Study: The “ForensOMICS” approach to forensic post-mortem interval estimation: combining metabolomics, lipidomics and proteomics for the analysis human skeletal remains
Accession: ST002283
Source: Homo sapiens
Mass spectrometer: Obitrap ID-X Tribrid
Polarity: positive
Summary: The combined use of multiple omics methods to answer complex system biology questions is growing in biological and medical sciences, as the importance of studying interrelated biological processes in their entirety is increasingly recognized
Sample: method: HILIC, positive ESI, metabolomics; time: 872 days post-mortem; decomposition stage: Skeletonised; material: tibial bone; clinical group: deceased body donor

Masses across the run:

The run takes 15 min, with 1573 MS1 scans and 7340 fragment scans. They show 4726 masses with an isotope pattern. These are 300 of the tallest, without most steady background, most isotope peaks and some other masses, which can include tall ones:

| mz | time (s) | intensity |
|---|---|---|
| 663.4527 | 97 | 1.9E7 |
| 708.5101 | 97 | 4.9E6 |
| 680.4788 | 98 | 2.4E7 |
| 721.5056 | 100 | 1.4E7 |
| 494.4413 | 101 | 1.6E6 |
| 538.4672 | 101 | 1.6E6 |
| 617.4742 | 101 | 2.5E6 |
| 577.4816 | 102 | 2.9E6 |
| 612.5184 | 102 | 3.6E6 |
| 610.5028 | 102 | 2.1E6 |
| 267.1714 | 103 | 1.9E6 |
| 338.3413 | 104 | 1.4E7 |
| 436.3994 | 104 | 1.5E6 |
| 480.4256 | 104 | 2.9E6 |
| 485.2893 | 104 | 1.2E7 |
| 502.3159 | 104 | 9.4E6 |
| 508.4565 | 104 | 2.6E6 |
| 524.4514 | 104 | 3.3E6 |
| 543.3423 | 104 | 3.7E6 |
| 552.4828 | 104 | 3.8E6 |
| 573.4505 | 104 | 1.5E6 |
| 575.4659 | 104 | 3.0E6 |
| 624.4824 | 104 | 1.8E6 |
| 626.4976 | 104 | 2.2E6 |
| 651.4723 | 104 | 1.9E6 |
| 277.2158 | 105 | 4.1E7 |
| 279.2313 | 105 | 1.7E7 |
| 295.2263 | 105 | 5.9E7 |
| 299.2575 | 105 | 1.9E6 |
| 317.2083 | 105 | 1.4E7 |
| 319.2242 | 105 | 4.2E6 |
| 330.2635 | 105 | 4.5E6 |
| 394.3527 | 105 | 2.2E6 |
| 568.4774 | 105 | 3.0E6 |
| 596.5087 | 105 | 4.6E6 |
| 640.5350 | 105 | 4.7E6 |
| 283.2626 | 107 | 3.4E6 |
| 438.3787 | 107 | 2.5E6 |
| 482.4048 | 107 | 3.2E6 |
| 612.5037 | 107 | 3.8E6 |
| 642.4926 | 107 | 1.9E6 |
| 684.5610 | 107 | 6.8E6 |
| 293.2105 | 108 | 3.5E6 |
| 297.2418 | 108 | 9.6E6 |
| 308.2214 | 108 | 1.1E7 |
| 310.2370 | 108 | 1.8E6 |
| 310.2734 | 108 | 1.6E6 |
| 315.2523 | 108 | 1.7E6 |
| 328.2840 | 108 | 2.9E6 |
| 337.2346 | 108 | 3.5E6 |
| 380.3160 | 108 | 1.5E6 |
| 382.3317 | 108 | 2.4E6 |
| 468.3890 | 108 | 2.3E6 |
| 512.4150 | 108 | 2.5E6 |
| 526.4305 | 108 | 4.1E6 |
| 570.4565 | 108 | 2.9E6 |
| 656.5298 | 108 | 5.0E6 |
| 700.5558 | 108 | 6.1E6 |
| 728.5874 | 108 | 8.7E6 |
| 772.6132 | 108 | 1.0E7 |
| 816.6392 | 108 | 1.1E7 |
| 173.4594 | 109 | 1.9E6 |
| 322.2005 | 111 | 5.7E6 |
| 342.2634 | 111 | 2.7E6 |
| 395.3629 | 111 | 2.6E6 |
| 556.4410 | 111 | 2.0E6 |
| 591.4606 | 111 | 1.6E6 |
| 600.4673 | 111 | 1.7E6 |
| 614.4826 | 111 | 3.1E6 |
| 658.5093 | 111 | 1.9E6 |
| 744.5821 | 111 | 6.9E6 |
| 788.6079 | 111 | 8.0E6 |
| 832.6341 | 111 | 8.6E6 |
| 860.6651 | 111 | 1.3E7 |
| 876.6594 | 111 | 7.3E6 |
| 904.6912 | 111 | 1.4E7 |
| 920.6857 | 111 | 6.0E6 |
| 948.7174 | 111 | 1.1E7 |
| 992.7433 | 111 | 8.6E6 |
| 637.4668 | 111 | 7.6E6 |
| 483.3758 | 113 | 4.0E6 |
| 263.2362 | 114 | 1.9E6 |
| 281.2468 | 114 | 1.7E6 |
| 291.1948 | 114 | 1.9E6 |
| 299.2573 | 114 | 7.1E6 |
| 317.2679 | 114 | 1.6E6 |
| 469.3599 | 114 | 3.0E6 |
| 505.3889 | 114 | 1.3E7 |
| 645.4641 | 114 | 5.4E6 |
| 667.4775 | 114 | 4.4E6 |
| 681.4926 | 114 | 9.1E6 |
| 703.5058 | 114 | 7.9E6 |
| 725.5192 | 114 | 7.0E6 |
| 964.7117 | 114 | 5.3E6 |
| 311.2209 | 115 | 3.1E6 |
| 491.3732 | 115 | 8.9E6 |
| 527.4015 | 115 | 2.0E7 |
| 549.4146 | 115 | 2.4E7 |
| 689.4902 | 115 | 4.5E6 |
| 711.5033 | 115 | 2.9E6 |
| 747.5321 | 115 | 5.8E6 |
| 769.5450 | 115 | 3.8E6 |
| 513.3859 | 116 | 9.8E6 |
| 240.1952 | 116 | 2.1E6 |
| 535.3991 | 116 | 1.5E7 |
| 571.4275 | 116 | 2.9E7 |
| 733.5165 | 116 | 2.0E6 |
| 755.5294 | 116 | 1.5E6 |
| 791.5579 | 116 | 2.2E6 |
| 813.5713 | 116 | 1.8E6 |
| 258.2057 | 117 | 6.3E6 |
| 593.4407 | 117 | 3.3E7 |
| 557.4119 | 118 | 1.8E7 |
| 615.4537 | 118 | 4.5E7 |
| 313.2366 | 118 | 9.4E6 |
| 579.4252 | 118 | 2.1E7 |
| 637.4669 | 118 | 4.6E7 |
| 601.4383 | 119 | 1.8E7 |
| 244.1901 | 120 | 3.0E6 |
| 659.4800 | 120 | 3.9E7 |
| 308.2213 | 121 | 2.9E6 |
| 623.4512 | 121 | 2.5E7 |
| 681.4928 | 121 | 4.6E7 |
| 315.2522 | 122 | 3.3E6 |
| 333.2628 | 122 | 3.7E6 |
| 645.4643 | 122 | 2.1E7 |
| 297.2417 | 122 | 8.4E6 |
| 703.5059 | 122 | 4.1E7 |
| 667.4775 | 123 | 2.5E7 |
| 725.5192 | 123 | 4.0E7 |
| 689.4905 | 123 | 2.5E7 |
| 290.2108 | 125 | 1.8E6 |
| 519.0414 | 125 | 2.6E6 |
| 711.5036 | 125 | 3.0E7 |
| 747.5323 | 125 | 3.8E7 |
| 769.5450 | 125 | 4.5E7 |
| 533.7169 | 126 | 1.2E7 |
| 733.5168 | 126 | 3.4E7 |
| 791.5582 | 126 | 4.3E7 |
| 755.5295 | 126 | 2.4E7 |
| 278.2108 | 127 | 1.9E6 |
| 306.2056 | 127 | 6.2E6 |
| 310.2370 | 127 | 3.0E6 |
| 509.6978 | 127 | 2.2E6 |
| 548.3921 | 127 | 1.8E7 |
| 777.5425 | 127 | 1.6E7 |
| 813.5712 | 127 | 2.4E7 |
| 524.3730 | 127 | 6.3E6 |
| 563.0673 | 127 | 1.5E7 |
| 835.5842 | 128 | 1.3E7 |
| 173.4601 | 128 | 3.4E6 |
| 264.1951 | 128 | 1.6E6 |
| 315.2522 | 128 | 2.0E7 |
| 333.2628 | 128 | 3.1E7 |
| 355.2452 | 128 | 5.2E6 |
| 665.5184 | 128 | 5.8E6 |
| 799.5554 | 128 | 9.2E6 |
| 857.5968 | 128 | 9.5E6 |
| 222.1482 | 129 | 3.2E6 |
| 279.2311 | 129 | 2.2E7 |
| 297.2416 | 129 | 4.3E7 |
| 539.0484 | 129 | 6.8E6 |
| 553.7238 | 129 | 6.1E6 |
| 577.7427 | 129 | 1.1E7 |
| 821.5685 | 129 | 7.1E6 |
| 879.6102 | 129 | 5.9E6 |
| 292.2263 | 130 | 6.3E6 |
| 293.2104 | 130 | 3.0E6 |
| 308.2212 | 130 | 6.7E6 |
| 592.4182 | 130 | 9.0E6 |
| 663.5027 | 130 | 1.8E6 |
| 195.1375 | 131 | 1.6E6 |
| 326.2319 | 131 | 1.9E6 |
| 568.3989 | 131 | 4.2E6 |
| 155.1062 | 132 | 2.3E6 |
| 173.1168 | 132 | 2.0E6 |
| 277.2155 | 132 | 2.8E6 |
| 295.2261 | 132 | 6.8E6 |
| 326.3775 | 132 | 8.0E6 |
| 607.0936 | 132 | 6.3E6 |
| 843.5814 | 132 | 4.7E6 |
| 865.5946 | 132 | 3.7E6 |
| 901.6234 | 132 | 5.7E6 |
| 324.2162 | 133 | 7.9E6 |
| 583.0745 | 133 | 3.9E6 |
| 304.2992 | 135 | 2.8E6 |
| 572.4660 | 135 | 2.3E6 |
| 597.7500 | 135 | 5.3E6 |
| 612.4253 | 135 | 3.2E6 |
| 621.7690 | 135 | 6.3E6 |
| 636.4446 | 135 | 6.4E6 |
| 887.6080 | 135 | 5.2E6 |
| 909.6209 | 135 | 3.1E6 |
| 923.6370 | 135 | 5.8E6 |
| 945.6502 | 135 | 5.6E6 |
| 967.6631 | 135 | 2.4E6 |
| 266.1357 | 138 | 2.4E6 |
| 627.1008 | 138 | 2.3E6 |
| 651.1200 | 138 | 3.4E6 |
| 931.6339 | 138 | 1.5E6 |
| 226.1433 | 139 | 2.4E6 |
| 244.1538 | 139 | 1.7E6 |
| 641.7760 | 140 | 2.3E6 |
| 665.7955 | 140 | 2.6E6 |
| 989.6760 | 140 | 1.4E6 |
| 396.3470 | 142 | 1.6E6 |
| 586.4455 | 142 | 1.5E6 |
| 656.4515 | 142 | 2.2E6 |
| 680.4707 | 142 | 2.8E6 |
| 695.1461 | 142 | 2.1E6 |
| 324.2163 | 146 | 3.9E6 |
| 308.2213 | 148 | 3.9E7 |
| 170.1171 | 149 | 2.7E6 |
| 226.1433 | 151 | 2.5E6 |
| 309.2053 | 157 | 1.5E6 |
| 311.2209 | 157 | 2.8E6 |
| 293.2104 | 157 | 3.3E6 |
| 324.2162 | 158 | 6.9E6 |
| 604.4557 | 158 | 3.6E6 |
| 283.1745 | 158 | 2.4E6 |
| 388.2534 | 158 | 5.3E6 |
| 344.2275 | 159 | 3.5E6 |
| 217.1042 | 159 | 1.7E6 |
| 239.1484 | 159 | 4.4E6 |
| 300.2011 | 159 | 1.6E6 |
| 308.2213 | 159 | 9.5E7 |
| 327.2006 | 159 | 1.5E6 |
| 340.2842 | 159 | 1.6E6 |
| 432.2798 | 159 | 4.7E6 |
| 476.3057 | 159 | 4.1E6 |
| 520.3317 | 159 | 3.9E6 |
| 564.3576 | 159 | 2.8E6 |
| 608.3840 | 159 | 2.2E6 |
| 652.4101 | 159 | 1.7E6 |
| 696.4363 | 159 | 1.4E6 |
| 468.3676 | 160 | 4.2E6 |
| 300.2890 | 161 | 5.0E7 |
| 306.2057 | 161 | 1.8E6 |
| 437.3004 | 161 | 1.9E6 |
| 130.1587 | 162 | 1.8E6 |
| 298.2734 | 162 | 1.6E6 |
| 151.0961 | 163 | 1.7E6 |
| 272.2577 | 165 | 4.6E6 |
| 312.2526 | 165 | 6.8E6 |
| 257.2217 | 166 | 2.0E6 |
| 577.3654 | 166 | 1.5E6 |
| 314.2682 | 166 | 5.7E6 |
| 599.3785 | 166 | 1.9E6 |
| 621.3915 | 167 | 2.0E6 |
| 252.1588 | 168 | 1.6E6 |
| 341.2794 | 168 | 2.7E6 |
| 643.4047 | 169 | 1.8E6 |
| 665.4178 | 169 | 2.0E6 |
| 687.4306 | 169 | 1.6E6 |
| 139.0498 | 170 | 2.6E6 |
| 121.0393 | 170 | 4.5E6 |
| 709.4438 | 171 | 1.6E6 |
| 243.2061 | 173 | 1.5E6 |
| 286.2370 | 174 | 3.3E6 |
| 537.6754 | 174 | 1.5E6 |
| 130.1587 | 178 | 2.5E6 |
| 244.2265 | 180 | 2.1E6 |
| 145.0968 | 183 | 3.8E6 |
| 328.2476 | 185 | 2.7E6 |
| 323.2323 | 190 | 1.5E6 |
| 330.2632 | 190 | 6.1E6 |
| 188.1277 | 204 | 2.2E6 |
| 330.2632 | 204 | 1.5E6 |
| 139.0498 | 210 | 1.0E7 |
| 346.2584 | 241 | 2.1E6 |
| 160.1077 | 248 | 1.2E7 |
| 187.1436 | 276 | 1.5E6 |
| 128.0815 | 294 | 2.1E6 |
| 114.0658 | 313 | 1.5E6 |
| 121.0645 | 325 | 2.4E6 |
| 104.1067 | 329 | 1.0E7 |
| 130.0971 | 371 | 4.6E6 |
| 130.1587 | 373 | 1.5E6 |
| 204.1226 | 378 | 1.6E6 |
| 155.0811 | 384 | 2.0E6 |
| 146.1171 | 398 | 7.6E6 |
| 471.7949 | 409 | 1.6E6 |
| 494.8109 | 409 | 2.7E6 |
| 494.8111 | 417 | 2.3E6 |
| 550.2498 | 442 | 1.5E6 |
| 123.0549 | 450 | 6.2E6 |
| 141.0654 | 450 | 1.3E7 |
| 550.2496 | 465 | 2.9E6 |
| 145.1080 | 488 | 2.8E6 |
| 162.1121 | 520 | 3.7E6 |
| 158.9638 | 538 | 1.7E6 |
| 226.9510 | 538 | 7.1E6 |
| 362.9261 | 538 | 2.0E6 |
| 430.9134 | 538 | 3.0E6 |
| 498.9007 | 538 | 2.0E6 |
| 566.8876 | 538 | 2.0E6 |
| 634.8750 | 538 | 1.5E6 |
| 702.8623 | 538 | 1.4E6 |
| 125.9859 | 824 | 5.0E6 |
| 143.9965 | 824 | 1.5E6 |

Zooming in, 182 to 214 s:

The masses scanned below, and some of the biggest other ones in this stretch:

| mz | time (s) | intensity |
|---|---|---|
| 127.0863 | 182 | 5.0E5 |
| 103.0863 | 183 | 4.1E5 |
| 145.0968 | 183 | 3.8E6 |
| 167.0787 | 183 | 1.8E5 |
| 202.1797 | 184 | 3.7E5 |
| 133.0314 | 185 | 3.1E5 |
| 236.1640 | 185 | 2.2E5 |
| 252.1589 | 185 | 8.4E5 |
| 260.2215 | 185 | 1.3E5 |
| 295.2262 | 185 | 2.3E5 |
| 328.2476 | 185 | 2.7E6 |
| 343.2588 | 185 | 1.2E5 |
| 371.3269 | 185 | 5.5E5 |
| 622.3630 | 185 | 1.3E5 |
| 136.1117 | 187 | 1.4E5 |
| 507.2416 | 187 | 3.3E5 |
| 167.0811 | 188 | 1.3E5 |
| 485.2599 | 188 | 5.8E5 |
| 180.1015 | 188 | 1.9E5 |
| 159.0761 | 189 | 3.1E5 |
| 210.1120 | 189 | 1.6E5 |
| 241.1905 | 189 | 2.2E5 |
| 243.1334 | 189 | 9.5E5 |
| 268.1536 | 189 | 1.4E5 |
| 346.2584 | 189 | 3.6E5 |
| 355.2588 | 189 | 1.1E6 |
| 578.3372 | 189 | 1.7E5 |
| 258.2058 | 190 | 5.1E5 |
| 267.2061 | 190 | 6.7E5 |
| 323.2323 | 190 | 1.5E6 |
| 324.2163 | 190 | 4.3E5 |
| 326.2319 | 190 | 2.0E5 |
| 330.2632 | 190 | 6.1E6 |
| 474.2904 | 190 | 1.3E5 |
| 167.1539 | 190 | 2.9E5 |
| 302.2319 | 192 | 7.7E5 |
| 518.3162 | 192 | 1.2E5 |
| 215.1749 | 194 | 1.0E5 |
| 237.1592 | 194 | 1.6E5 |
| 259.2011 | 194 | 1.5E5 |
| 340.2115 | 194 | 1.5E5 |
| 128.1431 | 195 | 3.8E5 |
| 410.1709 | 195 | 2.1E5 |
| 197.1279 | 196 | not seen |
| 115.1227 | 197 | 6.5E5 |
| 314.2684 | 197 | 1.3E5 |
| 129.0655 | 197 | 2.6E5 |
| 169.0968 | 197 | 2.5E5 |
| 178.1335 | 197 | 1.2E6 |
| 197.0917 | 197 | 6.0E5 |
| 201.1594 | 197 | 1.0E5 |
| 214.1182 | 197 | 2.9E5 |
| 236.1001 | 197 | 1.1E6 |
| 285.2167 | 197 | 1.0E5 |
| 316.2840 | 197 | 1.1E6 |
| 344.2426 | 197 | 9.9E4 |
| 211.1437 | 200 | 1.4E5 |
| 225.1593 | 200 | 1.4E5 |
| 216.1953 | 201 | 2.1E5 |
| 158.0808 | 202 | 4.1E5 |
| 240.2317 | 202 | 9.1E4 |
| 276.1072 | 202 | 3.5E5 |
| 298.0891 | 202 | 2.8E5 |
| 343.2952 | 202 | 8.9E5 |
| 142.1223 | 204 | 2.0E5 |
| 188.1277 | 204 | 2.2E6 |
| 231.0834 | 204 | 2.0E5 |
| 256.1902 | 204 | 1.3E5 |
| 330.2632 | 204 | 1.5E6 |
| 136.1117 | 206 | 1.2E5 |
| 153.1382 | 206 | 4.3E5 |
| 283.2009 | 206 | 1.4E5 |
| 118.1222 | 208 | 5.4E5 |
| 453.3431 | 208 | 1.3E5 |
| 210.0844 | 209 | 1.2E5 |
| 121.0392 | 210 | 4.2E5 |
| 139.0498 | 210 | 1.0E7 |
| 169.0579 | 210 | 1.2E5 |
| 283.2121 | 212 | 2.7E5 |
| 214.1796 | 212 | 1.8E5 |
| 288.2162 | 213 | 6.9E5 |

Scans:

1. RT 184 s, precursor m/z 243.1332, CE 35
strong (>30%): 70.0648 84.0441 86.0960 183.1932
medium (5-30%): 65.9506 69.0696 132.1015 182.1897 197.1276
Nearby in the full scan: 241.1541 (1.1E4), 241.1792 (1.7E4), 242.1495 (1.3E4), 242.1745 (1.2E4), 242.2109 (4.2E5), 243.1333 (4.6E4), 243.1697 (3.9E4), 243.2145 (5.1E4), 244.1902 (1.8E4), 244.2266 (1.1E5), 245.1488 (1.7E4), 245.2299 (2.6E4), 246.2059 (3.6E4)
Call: Likely formula C11H18N2O4 ([M+H]+, ion C11H19N2O4+). Likely class: Carboxylic acids and derivatives. The spectrum may be mixed.
Peaks:
197.1276: C10H17N2O2+
132.1015: C6H14NO2+
86.0960: C5H12N+
84.0441: C4H6NO+
70.0648: C4H8N+
69.0696: C5H9+

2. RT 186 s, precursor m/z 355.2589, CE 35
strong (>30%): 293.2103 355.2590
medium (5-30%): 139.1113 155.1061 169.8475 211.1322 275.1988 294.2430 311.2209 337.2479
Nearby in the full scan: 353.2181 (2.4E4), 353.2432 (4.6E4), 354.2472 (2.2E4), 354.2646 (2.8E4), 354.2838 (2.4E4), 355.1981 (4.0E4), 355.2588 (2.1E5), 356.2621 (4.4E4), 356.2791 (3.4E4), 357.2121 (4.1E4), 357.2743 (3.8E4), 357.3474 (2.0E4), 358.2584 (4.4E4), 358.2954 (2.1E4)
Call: Mass differences fit H2O to 337.2479. Formula candidates: C19H35N2O4+ 0.89. Top candidate: [M+H]+ of C19H34N2O4. Under C19H35N2O4+: assigned product ions: 337.2479 C19H33N2O3+, 311.2209 C18H31O4+, 293.2103 C18H29O3+, 275.1988 C18H27O2+, 211.1322 C12H19O3+, 155.1061 C9H15O2+, 139.1113 C9H15O+. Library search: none.

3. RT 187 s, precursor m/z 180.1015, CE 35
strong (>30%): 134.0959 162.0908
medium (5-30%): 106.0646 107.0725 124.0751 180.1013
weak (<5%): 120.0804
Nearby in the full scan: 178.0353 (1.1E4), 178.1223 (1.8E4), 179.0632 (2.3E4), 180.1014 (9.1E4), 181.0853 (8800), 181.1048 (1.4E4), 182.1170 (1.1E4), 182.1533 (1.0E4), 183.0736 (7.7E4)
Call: Likely formula C10H13NO2 ([M+H]+, ion C10H14NO2+).
Structure candidates for C10H13NO2 [M+H]+, most likely first:
N-Methylphenylalanine, CNC(Cc1ccccc1)C(=O)O 6%
fusaric acid, CCCCc1ccc(C(=O)O)nc1 4%
none of these 90%
Peaks:
180.1013: C10H14NO2+ precursor
162.0908: C10H12NO+
134.0959: C9H12N+
124.0751: C7H10NO+
120.0804: C8H10N+
106.0646: C7H8N+

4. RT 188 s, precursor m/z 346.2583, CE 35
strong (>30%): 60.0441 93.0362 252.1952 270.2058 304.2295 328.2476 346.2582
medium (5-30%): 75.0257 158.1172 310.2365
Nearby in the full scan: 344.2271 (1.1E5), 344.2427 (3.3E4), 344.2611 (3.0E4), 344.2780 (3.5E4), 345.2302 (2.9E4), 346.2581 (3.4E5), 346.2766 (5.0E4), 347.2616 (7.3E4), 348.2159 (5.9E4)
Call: Likely formula C18H35NO5 ([M+H]+, ion C18H36NO5+).
Peaks:
346.2582: C18H36NO5+ precursor
328.2476: C18H34NO4+
310.2365: C18H32NO3+
270.2058: C15H28NO3+
252.1952: C15H26NO2+
158.1172: C8H16NO2+
60.0441: C2H6NO+

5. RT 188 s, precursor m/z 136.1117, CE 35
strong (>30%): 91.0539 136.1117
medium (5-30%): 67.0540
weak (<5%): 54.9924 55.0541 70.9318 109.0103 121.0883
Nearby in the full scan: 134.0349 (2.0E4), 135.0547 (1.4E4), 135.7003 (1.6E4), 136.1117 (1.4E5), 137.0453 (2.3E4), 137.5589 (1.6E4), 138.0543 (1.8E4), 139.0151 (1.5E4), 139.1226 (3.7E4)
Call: Ion formula C9H14N+; adduct and structure open.
Peaks:
136.1117: C9H14N+ precursor
91.0539: C7H7+
67.0540: C5H7+
55.0541: C4H7+

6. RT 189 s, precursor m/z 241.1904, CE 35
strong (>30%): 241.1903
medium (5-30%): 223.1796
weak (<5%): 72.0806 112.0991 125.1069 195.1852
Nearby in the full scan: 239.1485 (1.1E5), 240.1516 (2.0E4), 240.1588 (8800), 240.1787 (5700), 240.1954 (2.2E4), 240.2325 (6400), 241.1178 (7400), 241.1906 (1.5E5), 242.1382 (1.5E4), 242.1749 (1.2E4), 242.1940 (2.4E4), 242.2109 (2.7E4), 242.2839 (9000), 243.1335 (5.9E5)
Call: Ion formula C13H25N2O2+; adduct and structure open.
Peaks:
241.1903: C13H25N2O2+ precursor
223.1796: C13H23N2O+
195.1852: C12H23N2+
125.1069: C7H13N2+
72.0806: C4H10N+

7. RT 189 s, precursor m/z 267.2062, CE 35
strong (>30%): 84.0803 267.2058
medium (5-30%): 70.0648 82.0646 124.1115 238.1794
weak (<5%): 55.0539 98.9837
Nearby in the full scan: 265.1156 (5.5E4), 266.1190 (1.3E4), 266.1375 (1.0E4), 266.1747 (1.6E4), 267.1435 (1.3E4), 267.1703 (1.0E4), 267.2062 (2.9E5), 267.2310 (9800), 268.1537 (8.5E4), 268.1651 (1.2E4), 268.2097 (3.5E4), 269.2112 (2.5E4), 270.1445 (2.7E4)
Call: Likely formula C15H26N2O2 ([M+H]+, ion C15H27N2O2+).
Peaks:
267.2058: C15H27N2O2+ precursor
238.1794: C14H24NO2+
124.1115: C8H14N+
84.0803: C5H10N+
82.0646: C5H8N+
70.0648: C4H8N+
55.0539: C4H7+

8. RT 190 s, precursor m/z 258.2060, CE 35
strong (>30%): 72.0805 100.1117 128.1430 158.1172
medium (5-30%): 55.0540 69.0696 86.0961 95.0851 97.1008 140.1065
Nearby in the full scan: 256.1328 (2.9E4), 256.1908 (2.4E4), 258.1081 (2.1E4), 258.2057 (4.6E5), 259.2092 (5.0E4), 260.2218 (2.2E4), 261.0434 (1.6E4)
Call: Ion formula probably C14H28NO3+.
Peaks:
158.1172: C8H16NO2+
140.1065: C8H14NO+
128.1430: C8H18N+
100.1117: C6H14N+
97.1008: C7H13+
95.0851: C7H11+
86.0961: C5H12N+
72.0805: C4H10N+
69.0696: C5H9+
55.0540: C4H7+

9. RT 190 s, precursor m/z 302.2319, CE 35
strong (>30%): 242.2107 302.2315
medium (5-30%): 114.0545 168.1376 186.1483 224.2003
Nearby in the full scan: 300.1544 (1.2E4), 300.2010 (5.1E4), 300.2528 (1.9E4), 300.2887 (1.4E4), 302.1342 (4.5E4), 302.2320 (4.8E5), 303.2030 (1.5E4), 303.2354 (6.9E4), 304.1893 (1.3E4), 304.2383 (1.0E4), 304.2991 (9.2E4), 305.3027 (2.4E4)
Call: Likely formula C16H31NO4 ([M+H]+, ion C16H32NO4+).
Peaks:
302.2315: C16H32NO4+ precursor
242.2107: C14H28NO2+
224.2003: C14H26NO+
186.1483: C10H20NO2+
168.1376: C10H18NO+
114.0545: C5H8NO2+

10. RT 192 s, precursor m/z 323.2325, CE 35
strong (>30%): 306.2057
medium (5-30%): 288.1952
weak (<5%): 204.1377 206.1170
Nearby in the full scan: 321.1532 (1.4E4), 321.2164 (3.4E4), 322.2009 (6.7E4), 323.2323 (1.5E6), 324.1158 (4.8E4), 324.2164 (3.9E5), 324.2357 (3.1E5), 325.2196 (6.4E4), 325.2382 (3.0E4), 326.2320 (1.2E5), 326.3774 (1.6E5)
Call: Ion formula C18H31N2O3+; adduct and structure open.
Peaks:
306.2057: C18H28NO3+
288.1952: C18H26NO2+
206.1170: C12H16NO2+
204.1377: C13H18NO+

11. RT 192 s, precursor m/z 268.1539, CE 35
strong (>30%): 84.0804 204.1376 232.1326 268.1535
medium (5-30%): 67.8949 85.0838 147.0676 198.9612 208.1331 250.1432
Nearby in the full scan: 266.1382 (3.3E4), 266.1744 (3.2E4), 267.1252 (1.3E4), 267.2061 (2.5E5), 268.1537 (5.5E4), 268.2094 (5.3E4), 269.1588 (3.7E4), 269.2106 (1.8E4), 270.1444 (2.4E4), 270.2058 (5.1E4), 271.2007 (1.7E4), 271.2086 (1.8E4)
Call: Mass differences fit H2O to 250.1432, 2 H2O to 232.1326, C2H4O2 to 208.1331, CH2O2 + H2O to 204.1376. No confident formula. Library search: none.

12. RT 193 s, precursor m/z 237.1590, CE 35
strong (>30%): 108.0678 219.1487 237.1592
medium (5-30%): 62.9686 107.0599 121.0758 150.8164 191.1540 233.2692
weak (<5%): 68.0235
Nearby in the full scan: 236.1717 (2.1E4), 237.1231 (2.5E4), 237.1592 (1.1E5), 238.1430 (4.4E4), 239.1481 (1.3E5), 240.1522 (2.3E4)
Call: Likely formula C13H20N2O2 ([M+H]+, ion C13H21N2O2+).
Peaks:
237.1592: C13H21N2O2+ precursor
219.1487: C13H19N2O+
191.1540: C12H19N2+
121.0758: C7H9N2+
108.0678: C6H8N2+•
107.0599: C6H7N2+

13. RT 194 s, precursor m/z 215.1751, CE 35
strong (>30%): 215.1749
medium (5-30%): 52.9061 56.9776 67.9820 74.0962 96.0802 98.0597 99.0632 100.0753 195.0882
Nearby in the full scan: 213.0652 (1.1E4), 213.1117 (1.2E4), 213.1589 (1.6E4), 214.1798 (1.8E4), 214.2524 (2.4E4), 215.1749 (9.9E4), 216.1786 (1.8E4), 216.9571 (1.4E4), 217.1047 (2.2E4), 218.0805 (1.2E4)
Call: Ion formula probably C11H23N2O2+.
Peaks:
215.1749: C11H23N2O2+ precursor
100.0753: C5H10NO+
98.0597: C5H8NO+
96.0802: C6H10N+
74.0962: C4H12N+

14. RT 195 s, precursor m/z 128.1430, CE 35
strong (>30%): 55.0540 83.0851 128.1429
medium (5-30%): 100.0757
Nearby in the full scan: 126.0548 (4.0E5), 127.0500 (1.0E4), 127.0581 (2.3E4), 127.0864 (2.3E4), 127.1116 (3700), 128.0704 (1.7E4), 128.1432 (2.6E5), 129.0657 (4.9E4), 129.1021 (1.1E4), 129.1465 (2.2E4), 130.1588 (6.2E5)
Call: Ion formula C8H18N+; adduct and structure open. Likely class: Organonitrogen compounds.
Peaks:
128.1429: C8H18N+ precursor
83.0851: C6H11+
55.0540: C4H7+

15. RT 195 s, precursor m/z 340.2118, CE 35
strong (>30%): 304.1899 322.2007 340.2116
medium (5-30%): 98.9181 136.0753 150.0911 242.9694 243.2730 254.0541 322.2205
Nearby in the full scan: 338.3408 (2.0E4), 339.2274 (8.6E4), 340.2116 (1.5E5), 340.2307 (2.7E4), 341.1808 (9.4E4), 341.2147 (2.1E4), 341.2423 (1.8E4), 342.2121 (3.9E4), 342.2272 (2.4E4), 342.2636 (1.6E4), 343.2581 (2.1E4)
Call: Likely formula C18H29NO5 ([M+H]+, ion C18H30NO5+).
Peaks:
340.2116: C18H30NO5+ precursor
322.2007: C18H28NO4+
304.1899: C18H26NO3+
150.0911: C9H12NO+
136.0753: C8H10NO+

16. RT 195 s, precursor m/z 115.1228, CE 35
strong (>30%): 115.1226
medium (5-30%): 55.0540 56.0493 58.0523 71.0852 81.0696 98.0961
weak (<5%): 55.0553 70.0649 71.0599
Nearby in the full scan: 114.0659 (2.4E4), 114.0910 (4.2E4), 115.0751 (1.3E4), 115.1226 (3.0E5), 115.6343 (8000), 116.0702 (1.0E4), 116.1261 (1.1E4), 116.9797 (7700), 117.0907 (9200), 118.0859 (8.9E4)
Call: Likely formula C6H14N2 ([M+H]+, ion C6H15N2+). Likely class: Organonitrogen compounds.
Structure candidates for C6H14N2 [M+H]+, most likely first:
hexanimidamide, CCCCCC(=N)N 23%
4-methylpentanimidamide, CC(C)CCC(=N)N 5%
none of these 72%
Peaks:
115.1226: C6H15N2+ precursor
98.0961: C6H12N+
71.0852: C5H11+
71.0599: C3H7N2+
70.0649: C4H8N+
56.0493: C3H6N+
55.0540: C4H7+

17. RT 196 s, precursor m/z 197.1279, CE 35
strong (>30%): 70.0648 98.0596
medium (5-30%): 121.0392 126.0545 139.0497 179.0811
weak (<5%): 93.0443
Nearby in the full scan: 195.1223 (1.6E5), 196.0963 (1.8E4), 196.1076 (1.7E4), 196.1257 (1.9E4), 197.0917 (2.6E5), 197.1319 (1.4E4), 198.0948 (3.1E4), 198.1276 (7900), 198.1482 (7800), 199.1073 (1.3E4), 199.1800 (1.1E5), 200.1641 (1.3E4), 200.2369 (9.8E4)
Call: Ion formula C10H17N2O2+; adduct and structure open. Likely class: Carboxylic acids and derivatives.
Structure candidates for C10H16N2O2 [M+H]+, most likely first:
2-(pyrrolidine-1-carbonyl)pyrrolidine-1-carbaldehyde, O=CN1CCCC1C(=O)N1CCCC1 14%
1-(2-oxo-2-pyrrolidin-1-ylethyl)pyrrolidin-2-one, O=C(CN1CCCC1=O)N1CCCC1 3%
none of these 83%
Peaks:
139.0497: C6H7N2O2+
126.0545: C6H8NO2+
98.0596: C5H8NO+
93.0443: C5H5N2+
70.0648: C4H8N+

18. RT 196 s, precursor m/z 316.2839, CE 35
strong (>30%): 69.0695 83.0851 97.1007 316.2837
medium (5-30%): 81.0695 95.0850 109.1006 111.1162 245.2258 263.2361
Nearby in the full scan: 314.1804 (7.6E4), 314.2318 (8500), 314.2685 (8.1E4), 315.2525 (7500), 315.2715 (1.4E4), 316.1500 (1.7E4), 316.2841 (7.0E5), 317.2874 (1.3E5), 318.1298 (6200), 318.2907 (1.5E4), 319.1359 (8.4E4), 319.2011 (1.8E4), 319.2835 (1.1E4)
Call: Ion formula C18H38NO3+; adduct and structure open.
Structure candidates for C18H34O3 [M+NH4]+, most likely first:
FA 18:1+1O, CCCCCCCCC1OC1CCCCCCCC(=O)O 49%
none of these 51%
Peaks:
316.2837: C18H38NO3+ precursor
263.2361: C18H31O+
245.2258: C18H29+
111.1162: C8H15+
109.1006: C8H13+
97.1007: C7H13+
95.0850: C7H11+
83.0851: C6H11+
81.0695: C6H9+
69.0695: C5H9+

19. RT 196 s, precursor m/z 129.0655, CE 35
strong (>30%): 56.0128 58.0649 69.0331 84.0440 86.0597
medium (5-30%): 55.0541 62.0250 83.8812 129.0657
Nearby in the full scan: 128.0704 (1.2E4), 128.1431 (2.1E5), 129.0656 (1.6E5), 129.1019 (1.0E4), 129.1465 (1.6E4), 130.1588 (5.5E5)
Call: Putatively 5,6-dihydro thymine (C5H8N2O2, [M+H]+): N1C(=O)NCC(C)C1=O A positional isomer or stereoisomer could give the same spectrum. Compound class: Organoheterocyclic compounds / Diazines.
Peaks:
129.0657: C5H9N2O2+ precursor
86.0597: C4H8NO+
84.0440: C4H6NO+
69.0331: C4H5O+
58.0649: C3H8N+
56.0128: C2H2NO+

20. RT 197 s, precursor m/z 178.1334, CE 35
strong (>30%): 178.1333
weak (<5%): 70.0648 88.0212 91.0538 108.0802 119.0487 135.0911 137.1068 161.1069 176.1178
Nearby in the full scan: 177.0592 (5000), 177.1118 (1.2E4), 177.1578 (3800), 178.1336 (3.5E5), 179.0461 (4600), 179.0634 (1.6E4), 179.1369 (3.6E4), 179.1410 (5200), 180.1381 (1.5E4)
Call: Ion formula C10H16N3+; adduct and structure open.
Peaks:
178.1333: C10H16N3+ precursor
161.1069: C10H13N2+
137.1068: C8H13N2+
135.0911: C8H11N2+
108.0802: C7H10N+
91.0538: C7H7+
70.0648: C4H8N+

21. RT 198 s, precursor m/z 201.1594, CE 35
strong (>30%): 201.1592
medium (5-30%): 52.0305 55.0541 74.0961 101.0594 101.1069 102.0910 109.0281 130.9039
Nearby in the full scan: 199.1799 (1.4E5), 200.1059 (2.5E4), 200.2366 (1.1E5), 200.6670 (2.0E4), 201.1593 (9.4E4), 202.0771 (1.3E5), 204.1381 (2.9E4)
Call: Ion formula C10H21N2O2+; adduct and structure open.
Peaks:
201.1592: C10H21N2O2+ precursor
109.0281: C6H5O2+
102.0910: C5H12NO+
101.1069: C5H13N2+
101.0594: C5H9O2+
74.0961: C4H12N+
55.0541: C4H7+

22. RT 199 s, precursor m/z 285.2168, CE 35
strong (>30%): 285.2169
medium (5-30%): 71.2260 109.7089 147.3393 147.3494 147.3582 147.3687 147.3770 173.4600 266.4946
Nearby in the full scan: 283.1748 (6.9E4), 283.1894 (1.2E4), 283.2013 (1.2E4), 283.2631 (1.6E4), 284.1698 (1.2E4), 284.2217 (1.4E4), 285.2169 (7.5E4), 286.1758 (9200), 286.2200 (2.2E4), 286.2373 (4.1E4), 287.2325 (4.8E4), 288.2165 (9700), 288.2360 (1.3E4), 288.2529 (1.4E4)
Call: Ion formula probably C15H29N2O3+. This scan alone may not settle the call. Much of the strong signal is not assigned to this ion.

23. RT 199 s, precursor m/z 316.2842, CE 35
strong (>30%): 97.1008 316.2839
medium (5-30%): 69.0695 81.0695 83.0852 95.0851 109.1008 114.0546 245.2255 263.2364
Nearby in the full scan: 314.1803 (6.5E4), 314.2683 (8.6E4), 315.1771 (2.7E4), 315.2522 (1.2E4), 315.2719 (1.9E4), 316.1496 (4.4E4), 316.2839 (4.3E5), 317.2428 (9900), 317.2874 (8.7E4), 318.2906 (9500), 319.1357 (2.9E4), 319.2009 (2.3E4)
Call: Ion formula C18H38NO3+; adduct and structure open.
Peaks:
316.2839: C18H38NO3+ precursor
263.2364: C18H31O+
245.2255: C18H29+
109.1008: C8H13+
97.1008: C7H13+
95.0851: C7H11+
83.0852: C6H11+
81.0695: C6H9+
69.0695: C5H9+

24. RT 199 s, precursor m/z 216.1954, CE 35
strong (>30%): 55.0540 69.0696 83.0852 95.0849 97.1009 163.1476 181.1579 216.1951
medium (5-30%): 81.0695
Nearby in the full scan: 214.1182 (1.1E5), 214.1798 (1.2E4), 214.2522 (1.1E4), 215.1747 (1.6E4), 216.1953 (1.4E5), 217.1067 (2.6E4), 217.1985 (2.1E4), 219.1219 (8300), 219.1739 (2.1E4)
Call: Ion formula C12H26NO2+; adduct and structure open.
Peaks:
216.1951: C12H26NO2+ precursor
181.1579: C12H21O+
163.1476: C12H19+
97.1009: C7H13+
95.0849: C7H11+
83.0852: C6H11+
81.0695: C6H9+
69.0696: C5H9+
55.0540: C4H7+

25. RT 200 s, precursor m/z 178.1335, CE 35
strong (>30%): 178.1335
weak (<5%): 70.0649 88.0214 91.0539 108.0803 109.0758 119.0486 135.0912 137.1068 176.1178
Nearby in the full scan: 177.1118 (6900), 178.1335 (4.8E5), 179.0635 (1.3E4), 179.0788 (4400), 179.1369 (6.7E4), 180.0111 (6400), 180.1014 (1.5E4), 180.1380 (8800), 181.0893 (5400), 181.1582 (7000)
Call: Ion formula C10H16N3+; adduct and structure open.
Peaks:
178.1335: C10H16N3+ precursor
137.1068: C8H13N2+
135.0912: C8H11N2+
109.0758: C6H9N2+
108.0803: C7H10N+
91.0539: C7H7+
70.0649: C4H8N+

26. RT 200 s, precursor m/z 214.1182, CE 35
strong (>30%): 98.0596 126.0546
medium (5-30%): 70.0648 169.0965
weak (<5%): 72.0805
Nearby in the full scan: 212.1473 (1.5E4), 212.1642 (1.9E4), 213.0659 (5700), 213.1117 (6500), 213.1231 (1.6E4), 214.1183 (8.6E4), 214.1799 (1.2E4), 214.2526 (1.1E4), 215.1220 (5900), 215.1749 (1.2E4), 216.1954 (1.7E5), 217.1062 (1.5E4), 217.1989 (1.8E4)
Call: Likely formula C9H15N3O3 ([M+H]+, ion C9H16N3O3+). Likely class: Carboxylic acids and derivatives.
Structure candidates for C9H15N3O3 [M+H]+, most likely first:
CC(NC(=O)C1CCCN1C=O)C(N)=O (in silico) 13%
2-[[2-(2-oxopyrrolidin-1-yl)acetyl]amino]propanamide, CC(NC(=O)CN1CCCC1=O)C(N)=O 8%
none of these 79%
Peaks:
169.0965: C8H13N2O2+
126.0546: C6H8NO2+
98.0596: C5H8NO+
72.0805: C4H10N+
70.0648: C4H8N+

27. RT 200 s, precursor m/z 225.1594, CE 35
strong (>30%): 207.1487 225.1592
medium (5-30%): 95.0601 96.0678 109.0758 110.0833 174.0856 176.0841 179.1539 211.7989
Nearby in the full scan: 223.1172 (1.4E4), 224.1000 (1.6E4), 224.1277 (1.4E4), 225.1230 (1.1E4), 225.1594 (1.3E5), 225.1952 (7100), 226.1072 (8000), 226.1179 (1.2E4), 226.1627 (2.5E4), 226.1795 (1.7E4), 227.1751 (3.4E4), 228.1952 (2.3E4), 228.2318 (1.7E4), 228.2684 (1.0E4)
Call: Likely formula C12H20N2O2 ([M+H]+, ion C12H21N2O2+). Likely class: Fatty Acyls.
Structure candidates for C12H20N2O2 [M+H]+, most likely first:
8-(1-methylimidazol-2-yl)octanoic acid, Cn1ccnc1CCCCCCCC(=O)O 50%
none of these 50%
Peaks:
225.1592: C12H21N2O2+ precursor
207.1487: C12H19N2O+
179.1539: C11H19N2+
109.0758: C6H9N2+
95.0601: C5H7N2+

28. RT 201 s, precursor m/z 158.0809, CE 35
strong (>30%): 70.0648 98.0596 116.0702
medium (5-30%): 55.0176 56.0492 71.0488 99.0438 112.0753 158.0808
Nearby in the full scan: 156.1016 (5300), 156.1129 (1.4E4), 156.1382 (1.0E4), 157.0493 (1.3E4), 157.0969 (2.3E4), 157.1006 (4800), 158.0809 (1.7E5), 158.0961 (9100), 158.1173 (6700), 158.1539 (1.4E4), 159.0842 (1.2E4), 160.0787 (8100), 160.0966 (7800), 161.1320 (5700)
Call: Ion formula C7H12NO3+; adduct and structure open.
Peaks:
158.0808: C7H12NO3+ precursor
116.0702: C5H10NO2+
112.0753: C6H10NO+
99.0438: C5H7O2+
98.0596: C5H8NO+
71.0488: C4H7O+
70.0648: C4H8N+
56.0492: C3H6N+
55.0176: C3H3O+

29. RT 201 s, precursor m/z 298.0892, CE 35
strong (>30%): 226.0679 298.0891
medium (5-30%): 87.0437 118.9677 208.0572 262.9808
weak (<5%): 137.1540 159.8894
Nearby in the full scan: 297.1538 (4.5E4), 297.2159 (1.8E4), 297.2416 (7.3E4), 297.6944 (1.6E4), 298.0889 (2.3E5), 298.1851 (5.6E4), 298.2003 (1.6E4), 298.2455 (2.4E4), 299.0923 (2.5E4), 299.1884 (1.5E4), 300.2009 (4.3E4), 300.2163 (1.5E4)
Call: Ion formula C11H17NNaO7+; adduct and structure open.
Structure candidates for C11H17NO7 [M+Na]+, most likely first:
CC(O)=NC1C2OCC(O2)C(O)C1OC(C)C(=O)O 11%
none of these 89%
Peaks:
298.0891: C11H17NNaO7+ precursor
226.0679: C8H13NNaO5+
208.0572: C8H11NNaO4+
87.0437: C4H7O2+

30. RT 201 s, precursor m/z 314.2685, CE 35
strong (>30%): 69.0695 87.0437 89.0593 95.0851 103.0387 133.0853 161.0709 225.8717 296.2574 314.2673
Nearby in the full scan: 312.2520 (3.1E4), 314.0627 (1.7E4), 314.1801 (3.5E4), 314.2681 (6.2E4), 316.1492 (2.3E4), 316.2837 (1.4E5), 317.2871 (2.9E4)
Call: Ion formula C18H36NO3+; adduct and structure open.
Peaks:
314.2673: C18H36NO3+ precursor
296.2574: C18H34NO2+
103.0387: C4H7O3+
95.0851: C7H11+
87.0437: C4H7O2+
69.0695: C5H9+

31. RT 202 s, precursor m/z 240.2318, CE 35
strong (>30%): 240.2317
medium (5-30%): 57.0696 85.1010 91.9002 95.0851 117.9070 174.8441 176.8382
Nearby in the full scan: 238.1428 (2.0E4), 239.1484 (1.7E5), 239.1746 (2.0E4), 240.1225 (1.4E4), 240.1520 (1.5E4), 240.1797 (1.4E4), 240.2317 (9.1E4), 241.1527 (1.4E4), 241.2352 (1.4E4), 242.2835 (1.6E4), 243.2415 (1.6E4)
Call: Ion formula C15H30NO+; adduct and structure open.
Peaks:
240.2317: C15H30NO+ precursor
95.0851: C7H11+
85.1010: C6H13+
57.0696: C4H9+

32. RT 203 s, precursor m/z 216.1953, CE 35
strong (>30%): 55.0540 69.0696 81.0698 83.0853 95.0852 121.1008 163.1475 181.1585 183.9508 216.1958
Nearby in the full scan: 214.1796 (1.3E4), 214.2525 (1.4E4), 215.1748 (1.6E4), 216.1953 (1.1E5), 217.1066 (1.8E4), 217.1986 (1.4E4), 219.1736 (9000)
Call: Ion formula C12H26NO2+; adduct and structure open.
Peaks:
216.1958: C12H26NO2+ precursor
181.1585: C12H21O+
163.1475: C12H19+
121.1008: C9H13+
95.0852: C7H11+
83.0853: C6H11+
81.0698: C6H9+
69.0696: C5H9+
55.0540: C4H7+

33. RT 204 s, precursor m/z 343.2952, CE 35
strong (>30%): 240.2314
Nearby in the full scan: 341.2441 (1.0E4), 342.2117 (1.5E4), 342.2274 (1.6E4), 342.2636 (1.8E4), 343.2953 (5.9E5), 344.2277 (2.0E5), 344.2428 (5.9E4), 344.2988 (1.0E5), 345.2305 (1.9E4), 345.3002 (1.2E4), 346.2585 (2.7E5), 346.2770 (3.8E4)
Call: C19H39N2O3, seen as [M]+. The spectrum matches Lauramidopropyl betaine, C(=O)(CCCCCCCCCCC)NCCC[N+](C)(C)CC(=O)O (MSI level 2). Chain isomers are possible. Belongs to Organic acids and derivatives > Carboxylic acids and derivatives.
Peaks:
240.2314: C15H30NO+

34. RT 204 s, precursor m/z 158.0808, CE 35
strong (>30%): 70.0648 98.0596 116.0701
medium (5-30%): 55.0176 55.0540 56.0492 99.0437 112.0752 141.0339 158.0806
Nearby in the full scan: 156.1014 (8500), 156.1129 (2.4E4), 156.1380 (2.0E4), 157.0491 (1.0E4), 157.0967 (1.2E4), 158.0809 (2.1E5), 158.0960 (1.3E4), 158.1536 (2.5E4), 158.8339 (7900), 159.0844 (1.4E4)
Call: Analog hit: 1-Acetylpiperidine-4-carboxylic acid | CC(=O)N1CCC(C(=O)O)CC1 | [M+H]+ | delta -14.0157 | -CH2. Formula C7H11NO3, [M+H]+. Most simply one CH2 fewer (demethylated form or lower homolog), position undetermined. Treat the relationship as a lead only.
Peaks:
158.0806: C7H12NO3+ precursor
116.0701: C5H10NO2+
112.0752: C6H10NO+
98.0596: C5H8NO+
70.0648: C4H8N+
56.0492: C3H6N+
55.0540: C4H7+
55.0176: C3H3O+

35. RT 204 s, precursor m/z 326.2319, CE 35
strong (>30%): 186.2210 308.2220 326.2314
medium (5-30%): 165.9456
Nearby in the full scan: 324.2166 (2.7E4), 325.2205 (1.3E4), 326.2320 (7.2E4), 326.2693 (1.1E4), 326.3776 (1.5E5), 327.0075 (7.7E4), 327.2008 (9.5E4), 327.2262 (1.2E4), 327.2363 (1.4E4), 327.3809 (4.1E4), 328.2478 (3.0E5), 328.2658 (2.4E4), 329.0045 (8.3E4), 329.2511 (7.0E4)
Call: Ion formula C18H32NO4+; adduct and structure open.
Peaks:
326.2314: C18H32NO4+ precursor
186.2210: C12H28N+

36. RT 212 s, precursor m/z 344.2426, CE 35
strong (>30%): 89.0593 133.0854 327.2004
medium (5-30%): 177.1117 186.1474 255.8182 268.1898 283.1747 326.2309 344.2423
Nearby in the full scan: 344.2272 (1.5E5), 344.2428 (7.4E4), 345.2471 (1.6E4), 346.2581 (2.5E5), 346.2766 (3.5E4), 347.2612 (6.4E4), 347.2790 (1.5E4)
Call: Ion formula probably C18H34NO5+. This scan alone may not settle the call. The spectrum may be mixed.
Peaks:
344.2423: C18H34NO5+ precursor
326.2309: C18H32NO4+
268.1898: C15H26NO3+
186.1474: C10H20NO2+

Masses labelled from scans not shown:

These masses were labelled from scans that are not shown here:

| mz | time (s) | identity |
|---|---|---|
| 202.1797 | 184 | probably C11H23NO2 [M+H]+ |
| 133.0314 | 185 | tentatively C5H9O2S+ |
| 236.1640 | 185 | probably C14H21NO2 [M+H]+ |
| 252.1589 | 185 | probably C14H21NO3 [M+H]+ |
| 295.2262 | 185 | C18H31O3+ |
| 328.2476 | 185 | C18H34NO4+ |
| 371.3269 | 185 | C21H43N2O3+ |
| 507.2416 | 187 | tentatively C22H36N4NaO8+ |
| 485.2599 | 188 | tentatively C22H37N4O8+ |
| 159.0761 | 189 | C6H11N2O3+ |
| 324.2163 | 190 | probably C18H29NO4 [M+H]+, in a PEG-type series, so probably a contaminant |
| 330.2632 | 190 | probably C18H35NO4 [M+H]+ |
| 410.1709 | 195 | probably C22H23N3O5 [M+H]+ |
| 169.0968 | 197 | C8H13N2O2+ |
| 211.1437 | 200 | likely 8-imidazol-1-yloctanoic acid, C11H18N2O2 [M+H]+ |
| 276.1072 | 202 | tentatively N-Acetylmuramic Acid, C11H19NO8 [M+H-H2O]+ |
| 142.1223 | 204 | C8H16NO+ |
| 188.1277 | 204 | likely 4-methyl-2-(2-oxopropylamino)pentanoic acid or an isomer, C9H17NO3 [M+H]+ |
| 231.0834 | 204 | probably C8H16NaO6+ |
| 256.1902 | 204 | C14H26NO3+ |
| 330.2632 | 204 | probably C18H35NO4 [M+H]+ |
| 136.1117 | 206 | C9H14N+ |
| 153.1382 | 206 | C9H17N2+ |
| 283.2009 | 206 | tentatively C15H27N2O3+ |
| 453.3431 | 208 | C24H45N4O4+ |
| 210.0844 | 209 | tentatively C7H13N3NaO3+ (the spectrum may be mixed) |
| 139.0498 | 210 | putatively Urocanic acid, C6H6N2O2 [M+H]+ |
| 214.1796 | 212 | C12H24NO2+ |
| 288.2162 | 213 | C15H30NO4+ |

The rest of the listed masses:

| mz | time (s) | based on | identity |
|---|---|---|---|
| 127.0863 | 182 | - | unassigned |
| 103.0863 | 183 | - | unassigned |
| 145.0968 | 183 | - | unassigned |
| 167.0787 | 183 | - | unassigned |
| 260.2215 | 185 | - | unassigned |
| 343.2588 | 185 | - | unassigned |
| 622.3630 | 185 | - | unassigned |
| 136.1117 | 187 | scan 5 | C9H14N+ |
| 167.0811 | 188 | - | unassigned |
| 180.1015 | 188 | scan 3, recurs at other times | probably C10H13NO2 [M+H]+ (perhaps background, or a peak's tail) |
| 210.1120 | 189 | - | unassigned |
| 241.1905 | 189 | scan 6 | C13H25N2O2+ |
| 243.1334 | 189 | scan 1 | probably C11H18N2O4 [M+H]+ (the spectrum may be mixed) |
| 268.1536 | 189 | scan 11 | unassigned |
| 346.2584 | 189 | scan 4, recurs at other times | probably C18H35NO5 [M+H]+ (perhaps background, or a peak's tail) |
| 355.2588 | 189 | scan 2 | unassigned |
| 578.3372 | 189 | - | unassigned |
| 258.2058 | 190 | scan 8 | tentatively C14H28NO3+ |
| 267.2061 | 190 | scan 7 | probably C15H26N2O2 [M+H]+ |
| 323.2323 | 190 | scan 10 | C18H31N2O3+ |
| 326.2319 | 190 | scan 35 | C18H32NO4+ |
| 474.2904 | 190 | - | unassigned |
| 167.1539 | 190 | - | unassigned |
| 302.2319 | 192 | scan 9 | probably C16H31NO4 [M+H]+ |
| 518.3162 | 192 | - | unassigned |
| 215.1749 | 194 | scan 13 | tentatively C11H23N2O2+ |
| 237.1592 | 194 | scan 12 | probably C13H20N2O2 [M+H]+ |
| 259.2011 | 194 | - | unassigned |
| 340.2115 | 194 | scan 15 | probably C18H29NO5 [M+H]+ |
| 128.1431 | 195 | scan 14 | C8H18N+ |
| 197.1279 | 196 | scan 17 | C10H17N2O2+ (not in the survey scan, so doubtful) |
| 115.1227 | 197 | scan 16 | probably C6H14N2 [M+H]+ |
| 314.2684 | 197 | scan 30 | C18H36NO3+ |
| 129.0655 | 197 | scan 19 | putatively 5,6-dihydro thymine, C5H8N2O2 [M+H]+ |
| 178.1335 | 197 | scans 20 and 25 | C10H16N3+ |
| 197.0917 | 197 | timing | probably [M+H-NH3]+ of the molecule that gives 214.1182 (C9H15N3O3) |
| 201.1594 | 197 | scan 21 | C10H21N2O2+ |
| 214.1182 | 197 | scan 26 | probably C9H15N3O3 [M+H]+ |
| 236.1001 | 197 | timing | probably [M+Na]+ of the molecule that gives 214.1182 (C9H15N3O3) |
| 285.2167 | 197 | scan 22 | tentatively C15H29N2O3+ (the spectrum may be mixed) |
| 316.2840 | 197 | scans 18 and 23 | C18H38NO3+ |
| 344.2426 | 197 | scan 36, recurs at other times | tentatively C18H34NO5+ (the spectrum may be mixed) (perhaps background, or a peak's tail) |
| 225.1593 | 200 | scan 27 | probably C12H20N2O2 [M+H]+ |
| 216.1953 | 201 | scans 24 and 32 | C12H26NO2+ |
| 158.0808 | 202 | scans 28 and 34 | probably C7H11NO3 [M+H]+ |
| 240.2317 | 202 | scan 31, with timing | C15H30NO+, probably an in-source fragment of the molecule that gives 343.2952 (putatively Lauramidopropyl betaine or an isomer), usually a lab contaminant |
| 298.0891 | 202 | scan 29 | C11H17NNaO7+ |
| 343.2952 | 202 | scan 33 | putatively Lauramidopropyl betaine or an isomer, C19H39N2O3 [M]+, usually a lab contaminant |
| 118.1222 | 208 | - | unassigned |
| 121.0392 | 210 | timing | probably [M+H-H2O]+ of the molecule that gives 139.0498 (putatively Urocanic acid) |
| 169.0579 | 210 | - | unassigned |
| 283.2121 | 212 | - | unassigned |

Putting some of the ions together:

- At 197 s, 3 masses probably come from one molecule, C9H15N3O3: 214.1182 [M+H]+, 236.1001 [M+Na]+ and 197.0917 [M+H-NH3]+.
- At 202 s, 2 masses probably come from one molecule, putatively Lauramidopropyl betaine or an isomer (C19H39N2O3), usually a lab contaminant: 343.2952 [M]+ and 240.2317 fragment.
- At 210 s, 2 masses probably come from one molecule, putatively Urocanic acid (C6H6N2O2): 139.0498 [M+H]+ and 121.0392 [M+H-H2O]+.